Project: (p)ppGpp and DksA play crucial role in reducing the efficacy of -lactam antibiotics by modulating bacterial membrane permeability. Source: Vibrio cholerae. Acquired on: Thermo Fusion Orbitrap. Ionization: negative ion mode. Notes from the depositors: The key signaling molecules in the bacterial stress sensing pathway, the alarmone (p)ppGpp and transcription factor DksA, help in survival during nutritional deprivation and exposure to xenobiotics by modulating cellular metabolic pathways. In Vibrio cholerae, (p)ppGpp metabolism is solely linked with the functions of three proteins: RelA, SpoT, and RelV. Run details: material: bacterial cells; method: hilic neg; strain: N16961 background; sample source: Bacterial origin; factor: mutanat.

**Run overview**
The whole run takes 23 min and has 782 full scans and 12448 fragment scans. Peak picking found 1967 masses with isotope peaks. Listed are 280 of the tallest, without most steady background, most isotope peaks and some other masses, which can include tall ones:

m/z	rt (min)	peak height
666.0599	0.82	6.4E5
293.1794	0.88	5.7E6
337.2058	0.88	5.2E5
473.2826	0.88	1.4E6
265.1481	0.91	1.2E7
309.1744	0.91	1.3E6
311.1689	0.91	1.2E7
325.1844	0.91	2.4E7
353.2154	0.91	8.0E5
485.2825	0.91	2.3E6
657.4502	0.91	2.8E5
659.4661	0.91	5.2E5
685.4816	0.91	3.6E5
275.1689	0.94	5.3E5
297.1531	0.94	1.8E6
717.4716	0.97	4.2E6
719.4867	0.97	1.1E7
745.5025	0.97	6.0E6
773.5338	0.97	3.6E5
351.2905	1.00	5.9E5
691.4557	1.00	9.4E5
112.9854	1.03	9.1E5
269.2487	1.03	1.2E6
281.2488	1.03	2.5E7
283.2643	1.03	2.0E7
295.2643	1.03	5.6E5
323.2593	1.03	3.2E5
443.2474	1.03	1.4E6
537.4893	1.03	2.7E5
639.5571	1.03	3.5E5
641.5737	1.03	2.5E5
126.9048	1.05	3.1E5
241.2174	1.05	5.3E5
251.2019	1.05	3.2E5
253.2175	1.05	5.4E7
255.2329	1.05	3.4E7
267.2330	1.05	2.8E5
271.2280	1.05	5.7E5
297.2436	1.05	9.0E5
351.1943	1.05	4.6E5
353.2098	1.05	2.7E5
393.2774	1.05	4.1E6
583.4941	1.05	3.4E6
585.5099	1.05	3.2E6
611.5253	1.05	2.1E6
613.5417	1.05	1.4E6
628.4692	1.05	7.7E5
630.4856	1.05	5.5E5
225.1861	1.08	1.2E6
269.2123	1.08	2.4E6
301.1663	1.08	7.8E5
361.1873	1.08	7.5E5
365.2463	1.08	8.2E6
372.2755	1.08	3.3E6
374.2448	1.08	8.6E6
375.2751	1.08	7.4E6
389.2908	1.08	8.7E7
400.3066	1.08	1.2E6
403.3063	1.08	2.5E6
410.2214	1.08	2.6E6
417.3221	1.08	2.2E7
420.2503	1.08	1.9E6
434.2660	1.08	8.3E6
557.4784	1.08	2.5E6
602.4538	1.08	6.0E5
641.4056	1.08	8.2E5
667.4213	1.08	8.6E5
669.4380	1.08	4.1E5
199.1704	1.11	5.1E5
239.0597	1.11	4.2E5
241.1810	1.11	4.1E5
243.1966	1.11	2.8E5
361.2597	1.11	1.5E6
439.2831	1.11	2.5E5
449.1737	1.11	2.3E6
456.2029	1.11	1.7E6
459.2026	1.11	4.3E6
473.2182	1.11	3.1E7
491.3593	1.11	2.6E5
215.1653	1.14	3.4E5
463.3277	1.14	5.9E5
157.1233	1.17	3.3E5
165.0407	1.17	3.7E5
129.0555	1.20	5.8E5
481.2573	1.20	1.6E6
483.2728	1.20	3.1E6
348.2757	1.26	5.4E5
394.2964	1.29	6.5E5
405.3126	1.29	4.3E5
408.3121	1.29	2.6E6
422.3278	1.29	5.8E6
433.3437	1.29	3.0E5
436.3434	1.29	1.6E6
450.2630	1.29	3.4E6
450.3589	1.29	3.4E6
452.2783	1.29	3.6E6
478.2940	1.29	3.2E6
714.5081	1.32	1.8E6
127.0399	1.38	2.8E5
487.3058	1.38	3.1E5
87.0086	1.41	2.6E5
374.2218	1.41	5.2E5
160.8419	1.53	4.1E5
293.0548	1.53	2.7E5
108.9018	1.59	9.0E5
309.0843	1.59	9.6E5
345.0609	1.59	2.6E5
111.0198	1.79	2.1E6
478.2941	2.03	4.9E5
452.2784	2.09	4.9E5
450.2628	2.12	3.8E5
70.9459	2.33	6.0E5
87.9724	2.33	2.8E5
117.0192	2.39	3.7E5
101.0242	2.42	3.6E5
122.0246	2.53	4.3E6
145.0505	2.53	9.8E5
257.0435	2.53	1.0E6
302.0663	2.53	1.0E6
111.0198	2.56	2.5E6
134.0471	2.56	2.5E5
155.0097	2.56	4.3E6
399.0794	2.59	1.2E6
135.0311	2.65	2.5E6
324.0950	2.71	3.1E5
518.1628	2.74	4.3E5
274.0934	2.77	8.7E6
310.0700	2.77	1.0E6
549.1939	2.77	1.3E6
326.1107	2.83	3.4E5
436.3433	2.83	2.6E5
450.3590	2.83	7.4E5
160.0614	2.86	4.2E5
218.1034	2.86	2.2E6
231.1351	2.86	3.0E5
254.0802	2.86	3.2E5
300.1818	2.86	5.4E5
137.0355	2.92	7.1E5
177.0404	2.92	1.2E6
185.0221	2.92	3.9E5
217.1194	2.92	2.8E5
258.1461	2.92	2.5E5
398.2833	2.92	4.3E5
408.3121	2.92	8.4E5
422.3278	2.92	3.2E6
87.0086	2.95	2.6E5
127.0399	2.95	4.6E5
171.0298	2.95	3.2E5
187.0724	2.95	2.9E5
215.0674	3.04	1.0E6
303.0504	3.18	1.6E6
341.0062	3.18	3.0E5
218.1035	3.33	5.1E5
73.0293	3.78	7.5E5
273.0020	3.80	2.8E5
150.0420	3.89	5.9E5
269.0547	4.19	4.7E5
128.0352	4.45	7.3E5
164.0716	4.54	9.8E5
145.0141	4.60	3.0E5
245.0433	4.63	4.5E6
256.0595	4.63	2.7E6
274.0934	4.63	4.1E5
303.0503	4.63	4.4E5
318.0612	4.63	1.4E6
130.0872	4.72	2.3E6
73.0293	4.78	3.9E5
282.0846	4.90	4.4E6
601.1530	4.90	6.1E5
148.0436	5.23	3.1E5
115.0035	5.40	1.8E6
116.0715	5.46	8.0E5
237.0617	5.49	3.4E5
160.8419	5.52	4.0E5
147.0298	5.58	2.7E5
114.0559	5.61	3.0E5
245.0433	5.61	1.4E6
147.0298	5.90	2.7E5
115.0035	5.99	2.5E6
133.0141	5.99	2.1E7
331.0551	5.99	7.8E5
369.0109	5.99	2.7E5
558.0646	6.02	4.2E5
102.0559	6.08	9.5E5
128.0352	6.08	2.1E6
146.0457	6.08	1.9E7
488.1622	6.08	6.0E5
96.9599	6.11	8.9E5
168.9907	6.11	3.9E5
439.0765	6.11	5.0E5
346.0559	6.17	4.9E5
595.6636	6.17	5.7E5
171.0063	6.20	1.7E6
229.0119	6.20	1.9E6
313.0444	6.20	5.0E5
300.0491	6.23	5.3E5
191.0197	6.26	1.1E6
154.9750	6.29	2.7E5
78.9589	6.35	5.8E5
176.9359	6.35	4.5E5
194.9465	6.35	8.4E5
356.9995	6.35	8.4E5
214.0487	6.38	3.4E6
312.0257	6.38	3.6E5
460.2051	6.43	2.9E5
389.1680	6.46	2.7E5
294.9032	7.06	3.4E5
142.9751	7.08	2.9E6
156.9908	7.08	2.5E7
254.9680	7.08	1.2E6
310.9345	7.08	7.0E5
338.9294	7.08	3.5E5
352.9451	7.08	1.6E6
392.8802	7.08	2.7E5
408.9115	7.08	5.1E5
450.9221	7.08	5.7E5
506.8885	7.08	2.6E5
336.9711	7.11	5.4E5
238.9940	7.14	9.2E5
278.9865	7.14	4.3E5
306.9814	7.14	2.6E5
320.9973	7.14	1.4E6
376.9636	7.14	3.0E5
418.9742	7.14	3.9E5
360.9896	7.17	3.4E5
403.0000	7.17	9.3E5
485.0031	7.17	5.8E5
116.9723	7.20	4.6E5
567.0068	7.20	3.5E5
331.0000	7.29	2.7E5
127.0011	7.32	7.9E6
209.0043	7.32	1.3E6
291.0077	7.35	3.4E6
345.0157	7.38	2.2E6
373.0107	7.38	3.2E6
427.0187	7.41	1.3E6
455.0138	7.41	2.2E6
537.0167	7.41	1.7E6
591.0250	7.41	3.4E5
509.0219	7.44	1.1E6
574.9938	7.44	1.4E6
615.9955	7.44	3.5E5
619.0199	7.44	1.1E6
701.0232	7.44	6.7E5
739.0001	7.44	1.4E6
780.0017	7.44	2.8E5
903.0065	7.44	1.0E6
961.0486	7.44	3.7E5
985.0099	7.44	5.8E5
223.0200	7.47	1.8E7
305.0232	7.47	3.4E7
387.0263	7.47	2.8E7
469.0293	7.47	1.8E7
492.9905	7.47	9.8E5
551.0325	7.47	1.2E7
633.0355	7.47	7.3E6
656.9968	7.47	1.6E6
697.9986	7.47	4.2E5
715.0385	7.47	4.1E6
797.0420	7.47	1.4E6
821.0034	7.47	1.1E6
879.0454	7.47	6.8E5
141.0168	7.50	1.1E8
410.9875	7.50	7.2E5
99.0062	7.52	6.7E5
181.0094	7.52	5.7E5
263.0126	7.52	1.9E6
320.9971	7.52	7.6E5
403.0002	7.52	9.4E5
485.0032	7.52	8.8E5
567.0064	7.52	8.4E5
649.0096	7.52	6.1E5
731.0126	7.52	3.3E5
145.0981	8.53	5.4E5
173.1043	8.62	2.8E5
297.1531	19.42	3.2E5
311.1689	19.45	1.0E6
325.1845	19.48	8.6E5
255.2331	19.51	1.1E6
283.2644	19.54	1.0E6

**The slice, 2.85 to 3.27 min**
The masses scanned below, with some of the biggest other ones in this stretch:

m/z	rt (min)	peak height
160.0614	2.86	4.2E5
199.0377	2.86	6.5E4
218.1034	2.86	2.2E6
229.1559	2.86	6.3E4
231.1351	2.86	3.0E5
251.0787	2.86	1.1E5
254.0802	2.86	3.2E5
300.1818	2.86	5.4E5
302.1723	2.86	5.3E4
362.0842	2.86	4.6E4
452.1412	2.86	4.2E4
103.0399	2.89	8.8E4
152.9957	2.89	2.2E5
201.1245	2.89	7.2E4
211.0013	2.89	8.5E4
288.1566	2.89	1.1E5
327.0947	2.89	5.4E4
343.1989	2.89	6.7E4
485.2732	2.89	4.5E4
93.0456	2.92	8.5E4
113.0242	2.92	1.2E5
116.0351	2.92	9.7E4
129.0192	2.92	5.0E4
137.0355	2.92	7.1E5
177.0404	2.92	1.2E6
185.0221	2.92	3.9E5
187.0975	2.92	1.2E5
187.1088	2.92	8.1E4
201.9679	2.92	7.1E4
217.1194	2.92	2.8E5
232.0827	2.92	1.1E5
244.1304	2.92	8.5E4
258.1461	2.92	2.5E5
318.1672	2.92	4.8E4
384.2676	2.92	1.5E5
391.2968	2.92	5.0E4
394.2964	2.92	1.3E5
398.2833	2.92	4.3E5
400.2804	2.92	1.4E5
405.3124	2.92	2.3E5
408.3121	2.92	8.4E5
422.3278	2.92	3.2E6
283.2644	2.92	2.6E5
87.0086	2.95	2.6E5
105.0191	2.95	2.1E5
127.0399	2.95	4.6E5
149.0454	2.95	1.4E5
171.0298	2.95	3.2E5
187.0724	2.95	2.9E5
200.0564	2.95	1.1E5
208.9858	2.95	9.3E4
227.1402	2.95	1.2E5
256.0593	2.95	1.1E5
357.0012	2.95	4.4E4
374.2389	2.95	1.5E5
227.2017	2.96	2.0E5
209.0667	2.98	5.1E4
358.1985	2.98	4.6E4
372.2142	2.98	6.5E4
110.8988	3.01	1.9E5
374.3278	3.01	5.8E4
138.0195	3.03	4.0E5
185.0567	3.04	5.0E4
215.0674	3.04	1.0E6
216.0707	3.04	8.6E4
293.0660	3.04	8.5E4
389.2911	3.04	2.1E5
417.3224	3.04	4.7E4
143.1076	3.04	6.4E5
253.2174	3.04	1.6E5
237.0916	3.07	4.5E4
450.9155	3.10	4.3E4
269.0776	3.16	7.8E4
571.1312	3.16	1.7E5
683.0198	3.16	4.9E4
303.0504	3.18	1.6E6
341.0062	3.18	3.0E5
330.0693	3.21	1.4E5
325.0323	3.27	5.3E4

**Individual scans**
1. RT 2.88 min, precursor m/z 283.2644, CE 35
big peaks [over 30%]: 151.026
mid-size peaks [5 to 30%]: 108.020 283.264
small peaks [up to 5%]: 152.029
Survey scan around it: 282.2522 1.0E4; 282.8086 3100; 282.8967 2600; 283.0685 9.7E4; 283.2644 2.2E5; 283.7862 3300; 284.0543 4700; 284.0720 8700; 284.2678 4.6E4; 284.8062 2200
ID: Best ion formula, uncertain: C18H35O2-. Much of the strong signal is not assigned to this ion.

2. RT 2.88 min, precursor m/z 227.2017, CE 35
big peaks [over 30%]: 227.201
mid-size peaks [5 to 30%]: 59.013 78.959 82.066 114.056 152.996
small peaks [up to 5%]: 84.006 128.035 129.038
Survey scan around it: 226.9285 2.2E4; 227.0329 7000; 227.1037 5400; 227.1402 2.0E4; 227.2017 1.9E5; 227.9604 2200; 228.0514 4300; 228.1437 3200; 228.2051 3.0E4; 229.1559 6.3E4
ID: C14H27O2-; most likely C14H28O2 as [M-H]-. No structure assigned.

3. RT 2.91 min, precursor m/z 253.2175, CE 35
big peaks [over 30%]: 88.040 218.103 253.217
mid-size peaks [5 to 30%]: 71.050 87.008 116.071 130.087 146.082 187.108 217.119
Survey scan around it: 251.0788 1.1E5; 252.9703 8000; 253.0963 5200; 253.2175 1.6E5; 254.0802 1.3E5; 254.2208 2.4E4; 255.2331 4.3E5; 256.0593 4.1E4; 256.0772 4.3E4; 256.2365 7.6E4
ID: Composition C16H29O2-; not identified further. Much of the strong signal is not assigned to this ion.

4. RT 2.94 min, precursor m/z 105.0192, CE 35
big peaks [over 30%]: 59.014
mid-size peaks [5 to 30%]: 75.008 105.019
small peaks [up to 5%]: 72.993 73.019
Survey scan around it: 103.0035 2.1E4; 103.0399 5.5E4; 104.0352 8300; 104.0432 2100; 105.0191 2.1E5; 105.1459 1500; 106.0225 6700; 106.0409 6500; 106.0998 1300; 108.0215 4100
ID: Composition C3H5O4-; not identified further. Confidence 1.00.
Peak formulas, by exact mass: 105.019 = precursor; 75.008 = C2H3O3- loss of CH2O; 59.014 = C2H3O2- loss of CH2O2

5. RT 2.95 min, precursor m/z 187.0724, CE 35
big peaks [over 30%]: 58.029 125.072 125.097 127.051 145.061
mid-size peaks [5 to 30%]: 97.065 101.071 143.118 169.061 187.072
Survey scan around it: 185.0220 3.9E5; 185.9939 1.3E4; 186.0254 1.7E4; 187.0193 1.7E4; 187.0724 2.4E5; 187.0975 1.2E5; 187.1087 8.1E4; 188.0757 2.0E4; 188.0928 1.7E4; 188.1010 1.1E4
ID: C7H12N2O4, [M-H]-: Aceglutamide or an isomer (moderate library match). CC(=O)NC(CCC(N)=O)C(=O)O. (Organic acids and derivatives > Carboxylic acids and derivatives).
Peak formulas, by exact mass: 187.072 = precursor; 169.061 = C7H9N2O3- loss of H2O; 145.061 = C5H9N2O3- loss of C2H2O; 127.051 = C5H7N2O2- loss of C2H4O2; 125.072 = C6H9N2O- loss of CH2O3; 101.071 = C4H9N2O- loss of C3H2O3; 58.029 = C2H4NO-

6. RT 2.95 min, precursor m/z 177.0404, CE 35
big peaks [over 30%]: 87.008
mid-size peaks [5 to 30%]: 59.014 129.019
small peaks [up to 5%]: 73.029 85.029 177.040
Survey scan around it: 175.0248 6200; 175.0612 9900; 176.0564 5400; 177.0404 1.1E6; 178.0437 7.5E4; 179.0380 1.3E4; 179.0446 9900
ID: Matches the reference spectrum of 2-keto-3-deoxy-d-gluconic acid. Formula C6H10O6, ion [M-H]-, structure O=C(O)C(=O)CC(O)C(O)CO. Class: Keto acids and derivatives.
Peak formulas, by exact mass: 177.040 = precursor; 129.019 = C5H5O4- loss of CH4O2; 87.008 = C3H3O3- loss of C3H6O3; 85.029 = C4H5O2- loss of C2H4O4; 73.029 = C3H5O2-; 59.014 = C2H3O2- acetate or sugar cross-ring ion

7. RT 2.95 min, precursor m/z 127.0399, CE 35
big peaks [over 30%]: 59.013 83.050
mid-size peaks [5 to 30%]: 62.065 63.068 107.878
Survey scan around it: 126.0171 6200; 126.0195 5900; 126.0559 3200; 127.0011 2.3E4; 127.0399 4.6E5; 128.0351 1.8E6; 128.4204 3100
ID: Composition C6H7O3-; not identified further. Confidence 0.98.
Peak formulas, by exact mass: 83.050 = C5H7O- loss of CO2; 59.013 = C2H3O2- loss of C4H4O

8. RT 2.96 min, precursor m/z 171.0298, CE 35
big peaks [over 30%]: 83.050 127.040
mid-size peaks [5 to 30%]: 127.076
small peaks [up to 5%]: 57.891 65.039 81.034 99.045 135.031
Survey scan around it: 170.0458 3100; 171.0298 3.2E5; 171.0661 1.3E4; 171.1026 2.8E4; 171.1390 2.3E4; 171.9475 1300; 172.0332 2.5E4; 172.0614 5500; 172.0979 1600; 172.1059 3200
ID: C7H7O5-; most likely C7H8O5 as [M-H]-. No structure assigned. Confidence 0.98.
Peak formulas, by exact mass: 127.040 = C6H7O3- loss of CO2; 99.045 = C5H7O2- loss of C2O3; 83.050 = C5H7O- loss of C2O4
Candidates for C7H8O5 [M-H]-, with the chance of each: 2-oxohept-4-enedioate, O=C(O)CC=CCC(=O)C(=O)O (0.14); 2-methylidene-3-oxohexanedioic acid, C=C(C(=O)O)C(=O)CCC(=O)O (0.09); none of these (0.77)

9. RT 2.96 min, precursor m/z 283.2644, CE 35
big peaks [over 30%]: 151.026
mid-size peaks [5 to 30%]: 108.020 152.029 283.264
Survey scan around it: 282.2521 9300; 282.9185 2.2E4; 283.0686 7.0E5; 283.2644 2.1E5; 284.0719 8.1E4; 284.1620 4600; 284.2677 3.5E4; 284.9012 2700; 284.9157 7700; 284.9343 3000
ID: Best ion formula, uncertain: C18H35O2-. Much of the strong signal is not assigned to this ion. The spectrum may be mixed.

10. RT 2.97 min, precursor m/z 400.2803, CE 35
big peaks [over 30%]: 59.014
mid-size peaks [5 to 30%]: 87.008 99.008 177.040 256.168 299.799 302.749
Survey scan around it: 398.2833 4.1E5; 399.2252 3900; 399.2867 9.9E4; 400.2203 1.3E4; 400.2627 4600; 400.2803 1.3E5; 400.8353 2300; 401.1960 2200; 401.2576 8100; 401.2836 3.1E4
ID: No confident match or formula.

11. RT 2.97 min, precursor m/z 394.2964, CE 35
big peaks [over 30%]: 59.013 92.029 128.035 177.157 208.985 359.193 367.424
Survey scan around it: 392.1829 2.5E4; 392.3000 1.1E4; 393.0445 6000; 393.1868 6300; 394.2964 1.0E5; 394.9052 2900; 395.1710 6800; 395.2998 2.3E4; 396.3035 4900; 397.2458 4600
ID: Composition C23H40NO4-; not identified further. Much of the strong signal is not assigned to this ion.

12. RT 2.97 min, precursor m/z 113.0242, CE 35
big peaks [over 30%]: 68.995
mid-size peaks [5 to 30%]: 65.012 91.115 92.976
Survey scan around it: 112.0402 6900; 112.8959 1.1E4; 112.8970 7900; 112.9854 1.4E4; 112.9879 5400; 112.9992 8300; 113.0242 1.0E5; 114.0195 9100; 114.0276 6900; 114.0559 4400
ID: Best ion formula, uncertain: C5H5O3-. This ion alone may not settle the call. Much of the strong signal is not assigned to this ion.

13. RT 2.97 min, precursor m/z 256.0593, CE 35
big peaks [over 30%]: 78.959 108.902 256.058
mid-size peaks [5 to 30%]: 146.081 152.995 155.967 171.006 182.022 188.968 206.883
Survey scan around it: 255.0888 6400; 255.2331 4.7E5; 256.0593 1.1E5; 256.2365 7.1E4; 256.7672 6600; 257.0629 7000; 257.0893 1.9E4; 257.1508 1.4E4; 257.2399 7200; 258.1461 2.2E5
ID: Best ion formula, uncertain: C7H15NO7P-. Confidence 0.74.
Peak formulas, by exact mass: 256.058 = precursor; 182.022 = C4H9NO5P- loss of C3H6O2; 171.006 = C3H8O6P- loss of C4H7NO; 152.995 = C3H6O5P-; 146.081 = C6H12NO3-; 78.959 = O3P-

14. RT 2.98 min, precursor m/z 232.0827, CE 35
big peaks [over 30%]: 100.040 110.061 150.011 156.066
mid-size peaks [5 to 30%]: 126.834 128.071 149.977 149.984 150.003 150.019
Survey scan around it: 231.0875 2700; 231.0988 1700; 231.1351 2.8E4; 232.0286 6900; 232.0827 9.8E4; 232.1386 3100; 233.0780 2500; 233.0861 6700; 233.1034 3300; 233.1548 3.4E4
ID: Best ion formula, uncertain: C9H14NO6-. Confidence 0.79.
Peak formulas, by exact mass: 156.066 = C7H10NO3- loss of C2H4O3; 150.019 = C7H4NO3-; 128.071 = C6H10NO2-; 110.061 = C6H8NO-; 100.040 = C4H6NO2-
Candidates for C9H15NO6 [M-H]-, with the chance of each: COC(=O)C(NC(=O)OC(C)(C)C)C(=O)O (0.38); none of these (0.62)

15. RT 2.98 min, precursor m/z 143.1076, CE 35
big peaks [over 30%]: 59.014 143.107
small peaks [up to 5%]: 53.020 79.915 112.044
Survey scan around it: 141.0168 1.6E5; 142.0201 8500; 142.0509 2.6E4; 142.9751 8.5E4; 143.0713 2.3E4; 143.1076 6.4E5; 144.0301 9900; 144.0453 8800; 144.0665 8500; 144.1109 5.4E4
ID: C8H15O2-; most likely C8H16O2 as [M-H]-. No structure assigned. Confidence 0.79.
Peak formulas, by exact mass: 143.107 = precursor; 59.014 = C2H3O2- loss of C6H12
Candidates for C8H16O2 [M-H]-, with the chance of each: Hexyl acetate, CCCCCCOC(C)=O (0.25); none of these (0.75)

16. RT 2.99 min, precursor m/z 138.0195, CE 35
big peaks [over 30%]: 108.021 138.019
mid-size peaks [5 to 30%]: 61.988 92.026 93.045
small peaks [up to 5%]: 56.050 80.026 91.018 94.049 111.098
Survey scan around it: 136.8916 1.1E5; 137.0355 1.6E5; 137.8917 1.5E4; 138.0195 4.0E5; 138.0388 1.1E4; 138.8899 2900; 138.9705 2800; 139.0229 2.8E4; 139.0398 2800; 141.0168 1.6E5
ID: Composition C6H4NO3-; not identified further.

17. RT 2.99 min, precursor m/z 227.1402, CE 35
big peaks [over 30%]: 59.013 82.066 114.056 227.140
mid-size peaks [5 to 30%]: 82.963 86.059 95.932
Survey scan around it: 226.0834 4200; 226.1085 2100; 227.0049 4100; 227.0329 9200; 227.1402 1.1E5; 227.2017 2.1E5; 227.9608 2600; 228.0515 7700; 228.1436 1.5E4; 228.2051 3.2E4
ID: C11H19N2O3-; most likely C11H20N2O3 as [M-H]-. No structure assigned. Confidence 0.92. Likely class: Carboxylic acids and derivatives.
Peak formulas, by exact mass: 227.140 = precursor; 114.056 = C5H8NO2-; 82.066 = C5H8N-; 59.013 = C2H3O2-
Candidates for C11H20N2O3 [M-H]-, with the chance of each: H-Ile-Pro-OH, CCC(C)C(N)C(=O)N1CCCC1C(=O)O (0.06); Leucylproline, CC(C)CC(N)C(=O)N1CCCC1C(=O)O (0.06); none of these (0.88)

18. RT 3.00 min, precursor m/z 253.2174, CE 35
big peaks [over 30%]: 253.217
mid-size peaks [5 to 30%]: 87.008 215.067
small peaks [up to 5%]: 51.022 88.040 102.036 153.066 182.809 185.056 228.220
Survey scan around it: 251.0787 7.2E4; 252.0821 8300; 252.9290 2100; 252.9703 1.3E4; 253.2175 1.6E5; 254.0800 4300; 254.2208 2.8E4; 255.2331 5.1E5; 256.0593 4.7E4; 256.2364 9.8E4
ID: Best ion formula, uncertain: C16H29O2-.

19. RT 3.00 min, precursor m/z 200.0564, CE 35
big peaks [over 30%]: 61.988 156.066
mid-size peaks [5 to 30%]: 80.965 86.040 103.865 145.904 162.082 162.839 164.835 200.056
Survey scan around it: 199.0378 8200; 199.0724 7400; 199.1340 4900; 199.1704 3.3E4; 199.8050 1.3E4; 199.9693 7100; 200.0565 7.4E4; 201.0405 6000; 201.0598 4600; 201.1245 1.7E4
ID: Best ion formula, uncertain: C8H10NO5-. This scan alone may not settle the call. Confidence 0.83.
Peak formulas, by exact mass: 200.056 = precursor; 156.066 = C7H10NO3- loss of CO2

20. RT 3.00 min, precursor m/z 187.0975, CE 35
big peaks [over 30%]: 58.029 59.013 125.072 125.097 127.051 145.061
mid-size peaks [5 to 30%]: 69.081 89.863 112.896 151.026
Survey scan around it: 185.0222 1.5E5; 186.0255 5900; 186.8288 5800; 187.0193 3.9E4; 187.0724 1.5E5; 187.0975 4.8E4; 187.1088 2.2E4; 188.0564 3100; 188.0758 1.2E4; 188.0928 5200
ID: Best ion formula, uncertain: C9H15O4-. Much of the strong signal is not assigned to this ion. The spectrum may be mixed.

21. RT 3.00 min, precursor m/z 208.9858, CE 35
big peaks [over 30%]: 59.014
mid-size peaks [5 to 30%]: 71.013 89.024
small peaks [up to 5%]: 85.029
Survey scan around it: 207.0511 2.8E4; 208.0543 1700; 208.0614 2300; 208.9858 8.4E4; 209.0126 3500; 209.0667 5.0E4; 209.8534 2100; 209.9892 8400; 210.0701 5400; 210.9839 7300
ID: Tentatively Aconitic acid, O=C(O)C=C(CC(=O)O)C(=O)O (C6H6O6, [M+Cl]-). This ion alone may not settle the call. Confidence 0.67.
Peak formulas, by exact mass: 89.024 = C3H5O3-; 71.013 = C3H3O2-; 59.014 = C2H3O2-

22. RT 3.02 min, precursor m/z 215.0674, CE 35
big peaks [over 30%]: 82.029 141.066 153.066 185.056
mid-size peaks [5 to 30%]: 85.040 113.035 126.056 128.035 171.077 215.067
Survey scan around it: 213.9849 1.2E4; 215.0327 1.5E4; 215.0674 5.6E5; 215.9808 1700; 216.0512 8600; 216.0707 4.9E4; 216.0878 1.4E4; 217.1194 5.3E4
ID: Composition C8H11N2O5-; not identified further. Confidence 1.00. Likely class: Carboxylic acids and derivatives.
Peak formulas, by exact mass: 215.067 = precursor; 185.056 = C7H9N2O4- loss of CH2O; 171.077 = C7H11N2O3- loss of CO2; 153.066 = C7H9N2O2- loss of CH2O3; 141.066 = C6H9N2O2- loss of C2H2O3; 128.035 = C5H6NO3- loss of C3H5NO2; 126.056 = C6H8NO2- loss of C2H3NO3; 113.035 = C4H5N2O2-; 85.040 = C3H5N2O-; 82.029 = C4H4NO-

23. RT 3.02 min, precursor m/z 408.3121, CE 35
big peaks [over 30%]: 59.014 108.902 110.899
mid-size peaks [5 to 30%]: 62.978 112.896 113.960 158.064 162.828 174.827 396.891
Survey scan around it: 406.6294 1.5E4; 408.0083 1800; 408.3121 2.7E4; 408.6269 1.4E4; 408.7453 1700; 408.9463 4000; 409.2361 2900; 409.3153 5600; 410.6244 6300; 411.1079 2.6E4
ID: Best ion formula, uncertain: C24H42NO4-. This scan alone may not settle the call. Much of the strong signal is not assigned to this ion.

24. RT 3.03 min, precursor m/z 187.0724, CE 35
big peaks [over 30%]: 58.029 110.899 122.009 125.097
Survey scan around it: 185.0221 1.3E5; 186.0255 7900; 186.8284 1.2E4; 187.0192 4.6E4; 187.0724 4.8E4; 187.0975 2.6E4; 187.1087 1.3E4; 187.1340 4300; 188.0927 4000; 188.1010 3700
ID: Best ion formula, uncertain: C7H11N2O4-. Much of the strong signal is not assigned to this ion. The spectrum may be mixed.

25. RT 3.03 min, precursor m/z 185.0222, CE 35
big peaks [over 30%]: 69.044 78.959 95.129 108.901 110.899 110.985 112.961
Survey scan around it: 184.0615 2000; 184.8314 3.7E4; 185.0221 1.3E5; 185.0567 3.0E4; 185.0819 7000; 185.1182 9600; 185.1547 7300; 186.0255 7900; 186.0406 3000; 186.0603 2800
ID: Composition C4H10O6P-; not identified further. This scan alone may not settle the call. Much of the strong signal is not assigned to this ion.

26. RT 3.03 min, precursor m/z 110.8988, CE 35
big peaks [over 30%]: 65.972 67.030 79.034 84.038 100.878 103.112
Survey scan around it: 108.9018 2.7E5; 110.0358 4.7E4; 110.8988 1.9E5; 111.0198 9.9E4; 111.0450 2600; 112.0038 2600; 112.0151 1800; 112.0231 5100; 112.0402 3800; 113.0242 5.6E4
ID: Likely inorganic or metal-containing ion. This scan alone may not settle the call. Confidence 0.78.

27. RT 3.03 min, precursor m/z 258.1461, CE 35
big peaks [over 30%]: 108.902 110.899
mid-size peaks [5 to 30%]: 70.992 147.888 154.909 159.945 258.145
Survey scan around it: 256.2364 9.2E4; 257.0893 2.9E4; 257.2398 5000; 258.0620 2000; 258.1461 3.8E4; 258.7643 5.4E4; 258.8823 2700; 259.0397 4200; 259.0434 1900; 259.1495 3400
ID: Composition C11H20N3O4-; not identified further. This scan alone may not settle the call. Much of the strong signal is not assigned to this ion. The spectrum may be mixed.

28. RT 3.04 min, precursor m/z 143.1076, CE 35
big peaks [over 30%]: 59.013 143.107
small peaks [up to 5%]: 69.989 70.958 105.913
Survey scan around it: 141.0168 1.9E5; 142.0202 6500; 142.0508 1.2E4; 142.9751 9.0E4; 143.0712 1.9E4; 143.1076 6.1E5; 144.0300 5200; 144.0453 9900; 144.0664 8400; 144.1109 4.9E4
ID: C8H15O2-; most likely C8H16O2 as [M-H]-. No structure assigned. Confidence 0.74.
Peak formulas, by exact mass: 143.107 = precursor; 59.013 = C2H3O2- loss of C6H12
Candidates for C8H16O2 [M-H]-, with the chance of each: Hexyl acetate, CCCCCCOC(C)=O (0.25); none of these (0.75)

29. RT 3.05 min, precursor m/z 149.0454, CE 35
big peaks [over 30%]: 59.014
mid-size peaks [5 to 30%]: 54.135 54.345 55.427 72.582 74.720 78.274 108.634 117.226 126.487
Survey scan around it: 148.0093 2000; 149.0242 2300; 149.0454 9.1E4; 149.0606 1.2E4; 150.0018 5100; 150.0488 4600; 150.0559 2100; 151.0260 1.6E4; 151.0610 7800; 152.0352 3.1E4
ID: Composition C5H9O5-; not identified further. This scan alone may not settle the call. Much of the strong signal is not assigned to this ion.

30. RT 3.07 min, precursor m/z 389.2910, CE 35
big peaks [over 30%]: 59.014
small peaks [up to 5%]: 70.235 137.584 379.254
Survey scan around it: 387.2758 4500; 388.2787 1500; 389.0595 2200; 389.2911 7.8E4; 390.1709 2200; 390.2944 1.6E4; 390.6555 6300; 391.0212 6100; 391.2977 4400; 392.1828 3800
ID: Composition C21H41O6-; not identified further. Confidence 0.97.
Peak formulas, by exact mass: 59.014 = C2H3O2-

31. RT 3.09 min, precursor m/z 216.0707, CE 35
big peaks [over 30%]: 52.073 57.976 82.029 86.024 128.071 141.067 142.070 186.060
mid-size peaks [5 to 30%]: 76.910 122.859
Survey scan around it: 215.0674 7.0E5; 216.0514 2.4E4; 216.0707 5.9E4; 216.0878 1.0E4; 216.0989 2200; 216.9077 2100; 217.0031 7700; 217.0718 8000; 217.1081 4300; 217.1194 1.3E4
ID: Composition C8H11N2O5-; not identified further. Confidence 0.98. Likely class: Carboxylic acids and derivatives. What was isolated is the M+1 isotope of that ion.

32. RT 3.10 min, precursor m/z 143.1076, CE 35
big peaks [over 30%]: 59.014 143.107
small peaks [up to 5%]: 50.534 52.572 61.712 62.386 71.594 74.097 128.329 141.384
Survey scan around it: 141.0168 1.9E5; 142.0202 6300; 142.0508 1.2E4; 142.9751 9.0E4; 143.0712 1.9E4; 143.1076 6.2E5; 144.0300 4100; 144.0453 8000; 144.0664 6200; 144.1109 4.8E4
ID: Best ion formula, uncertain: C8H15O2-. Confidence 0.70.
Peak formulas, by exact mass: 143.107 = precursor; 59.014 = C2H3O2- loss of C6H12

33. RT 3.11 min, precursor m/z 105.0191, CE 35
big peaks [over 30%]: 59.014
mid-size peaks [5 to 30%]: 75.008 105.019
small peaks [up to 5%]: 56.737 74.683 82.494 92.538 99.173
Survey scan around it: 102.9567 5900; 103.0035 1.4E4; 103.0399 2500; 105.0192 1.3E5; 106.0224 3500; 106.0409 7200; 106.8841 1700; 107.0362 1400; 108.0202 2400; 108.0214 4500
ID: Composition C3H5O4-; not identified further. Confidence 1.00.
Peak formulas, by exact mass: 105.019 = precursor; 75.008 = C2H3O3- loss of CH2O; 59.014 = C2H3O2- loss of CH2O2

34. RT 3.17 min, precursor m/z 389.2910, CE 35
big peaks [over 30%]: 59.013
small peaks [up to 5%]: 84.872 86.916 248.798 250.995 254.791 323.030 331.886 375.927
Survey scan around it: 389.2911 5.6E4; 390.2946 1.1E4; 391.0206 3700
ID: Composition C21H41O6-; not identified further. Confidence 0.95.
Peak formulas, by exact mass: 59.013 = C2H3O2-

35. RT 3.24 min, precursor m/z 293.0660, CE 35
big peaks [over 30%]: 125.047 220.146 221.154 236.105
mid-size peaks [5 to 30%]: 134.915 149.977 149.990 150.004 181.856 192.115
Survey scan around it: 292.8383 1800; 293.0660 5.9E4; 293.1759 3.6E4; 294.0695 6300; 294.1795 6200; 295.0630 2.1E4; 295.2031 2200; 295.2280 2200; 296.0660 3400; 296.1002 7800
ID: Composition C9H14ClN4O5-; not identified further. This scan alone may not settle the call. Much of the strong signal is not assigned to this ion.

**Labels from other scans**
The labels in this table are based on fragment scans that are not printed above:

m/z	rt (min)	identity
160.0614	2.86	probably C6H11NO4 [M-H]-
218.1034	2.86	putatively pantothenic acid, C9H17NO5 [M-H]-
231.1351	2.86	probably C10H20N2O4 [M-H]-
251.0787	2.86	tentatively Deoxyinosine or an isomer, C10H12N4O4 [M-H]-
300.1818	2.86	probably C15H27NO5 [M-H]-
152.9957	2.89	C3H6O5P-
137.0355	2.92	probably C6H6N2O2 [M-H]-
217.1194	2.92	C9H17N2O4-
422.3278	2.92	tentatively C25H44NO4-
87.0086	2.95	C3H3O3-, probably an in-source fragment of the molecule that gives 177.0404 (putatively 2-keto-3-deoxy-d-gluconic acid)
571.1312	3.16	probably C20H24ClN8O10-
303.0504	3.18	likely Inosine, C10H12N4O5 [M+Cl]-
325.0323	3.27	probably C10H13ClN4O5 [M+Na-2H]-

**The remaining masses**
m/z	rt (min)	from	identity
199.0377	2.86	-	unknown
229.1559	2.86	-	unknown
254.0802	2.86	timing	probably [M+Cl]- of the molecule that gives 218.1034 (putatively pantothenic acid)
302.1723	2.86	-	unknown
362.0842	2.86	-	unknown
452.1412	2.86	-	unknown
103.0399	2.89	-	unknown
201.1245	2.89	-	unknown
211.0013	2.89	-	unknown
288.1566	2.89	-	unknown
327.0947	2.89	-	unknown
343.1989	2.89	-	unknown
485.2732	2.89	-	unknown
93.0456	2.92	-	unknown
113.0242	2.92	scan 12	tentatively C5H5O3- (the spectrum may be mixed)
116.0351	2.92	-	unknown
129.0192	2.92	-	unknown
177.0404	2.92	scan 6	putatively 2-keto-3-deoxy-d-gluconic acid, C6H10O6 [M-H]-
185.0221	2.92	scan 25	probably C4H10O6P- (the spectrum may be mixed)
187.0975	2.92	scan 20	tentatively C9H15O4- (the spectrum may be mixed)
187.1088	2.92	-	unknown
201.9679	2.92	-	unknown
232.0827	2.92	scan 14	tentatively C9H14NO6-
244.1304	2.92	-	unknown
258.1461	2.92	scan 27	probably C11H20N3O4- (the spectrum may be mixed)
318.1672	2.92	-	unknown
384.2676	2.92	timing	probably [M+Cl]- of the molecule that gives 408.3121 (tentatively C22H39NO2)
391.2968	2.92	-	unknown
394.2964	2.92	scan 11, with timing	probably [M+HCOO]- of the molecule that gives 408.3121 (tentatively C22H39NO2)
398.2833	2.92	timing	probably [M+Cl]- of the molecule that gives 422.3278 (tentatively C23H41NO2)
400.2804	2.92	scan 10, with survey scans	probably an isotope peak of 398.2833
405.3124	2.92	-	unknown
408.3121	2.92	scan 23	tentatively C24H42NO4- (the spectrum may be mixed), which with 394.2964 and 384.2676 fits [M+CH3COO]- of C22H39NO2
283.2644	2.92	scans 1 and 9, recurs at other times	tentatively C18H35O2- (the spectrum may be mixed) (perhaps background, or a peak's tail)
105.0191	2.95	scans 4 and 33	C3H5O4-
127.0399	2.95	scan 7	C6H7O3-
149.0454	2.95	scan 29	probably C5H9O5- (the spectrum may be mixed)
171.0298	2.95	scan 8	probably C7H8O5 [M-H]-
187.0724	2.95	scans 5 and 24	tentatively Aceglutamide or an isomer, C7H12N2O4 [M-H]-
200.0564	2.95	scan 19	tentatively C8H10NO5-
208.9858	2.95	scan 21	tentatively Aconitic acid, C6H6O6 [M+Cl]-
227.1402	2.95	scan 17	probably C11H20N2O3 [M-H]-
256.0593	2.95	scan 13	tentatively C7H15NO7P-
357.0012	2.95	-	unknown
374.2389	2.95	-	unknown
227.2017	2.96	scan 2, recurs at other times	probably C14H28O2 [M-H]- (perhaps background, or a peak's tail)
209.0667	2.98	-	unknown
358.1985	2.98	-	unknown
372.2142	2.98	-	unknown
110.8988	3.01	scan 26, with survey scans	probably an isotope peak of 108.9018
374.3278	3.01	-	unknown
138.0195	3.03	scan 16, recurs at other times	probably C6H4NO3- (perhaps background, or a peak's tail)
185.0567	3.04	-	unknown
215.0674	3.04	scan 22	C8H11N2O5-
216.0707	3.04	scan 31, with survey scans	probably an isotope peak of 215.0674
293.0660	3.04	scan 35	probably C9H14ClN4O5- (the spectrum may be mixed)
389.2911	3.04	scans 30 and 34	C21H41O6-
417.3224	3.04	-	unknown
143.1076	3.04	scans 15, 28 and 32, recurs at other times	probably C8H16O2 [M-H]- (perhaps background, or a peak's tail)
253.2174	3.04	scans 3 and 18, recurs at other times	probably C16H29O2- (the spectrum may be mixed) (perhaps background, or a peak's tail)
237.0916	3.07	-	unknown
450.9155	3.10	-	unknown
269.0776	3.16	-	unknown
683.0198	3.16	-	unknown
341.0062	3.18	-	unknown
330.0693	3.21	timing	probably [M+NO3]- of the molecule that gives 303.0504 (likely Inosine)

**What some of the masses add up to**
- At 2.86 min, 2 masses probably come from one molecule, putatively pantothenic acid (C9H17NO5): 218.1034 [M-H]- and 254.0802 [M+Cl]-.
- At 2.92 min, 2 masses probably come from one molecule, putatively 2-keto-3-deoxy-d-gluconic acid (C6H10O6): 177.0404 [M-H]- and 87.0086 fragment.
- At 2.92 min, 3 masses probably come from one molecule, C22H39NO2: 408.3121 [M+CH3COO]-, 394.2964 [M+HCOO]- and 384.2676 [M+Cl]-.
- At 2.92 min, 2 masses probably come from one molecule, C23H41NO2: 422.3278 [M+CH3COO]- and 398.2833 [M+Cl]-.
- At 3.18 min, 2 masses probably come from one molecule, likely Inosine (C10H12N4O5): 303.0504 [M+Cl]- and 330.0693 [M+NO3]-.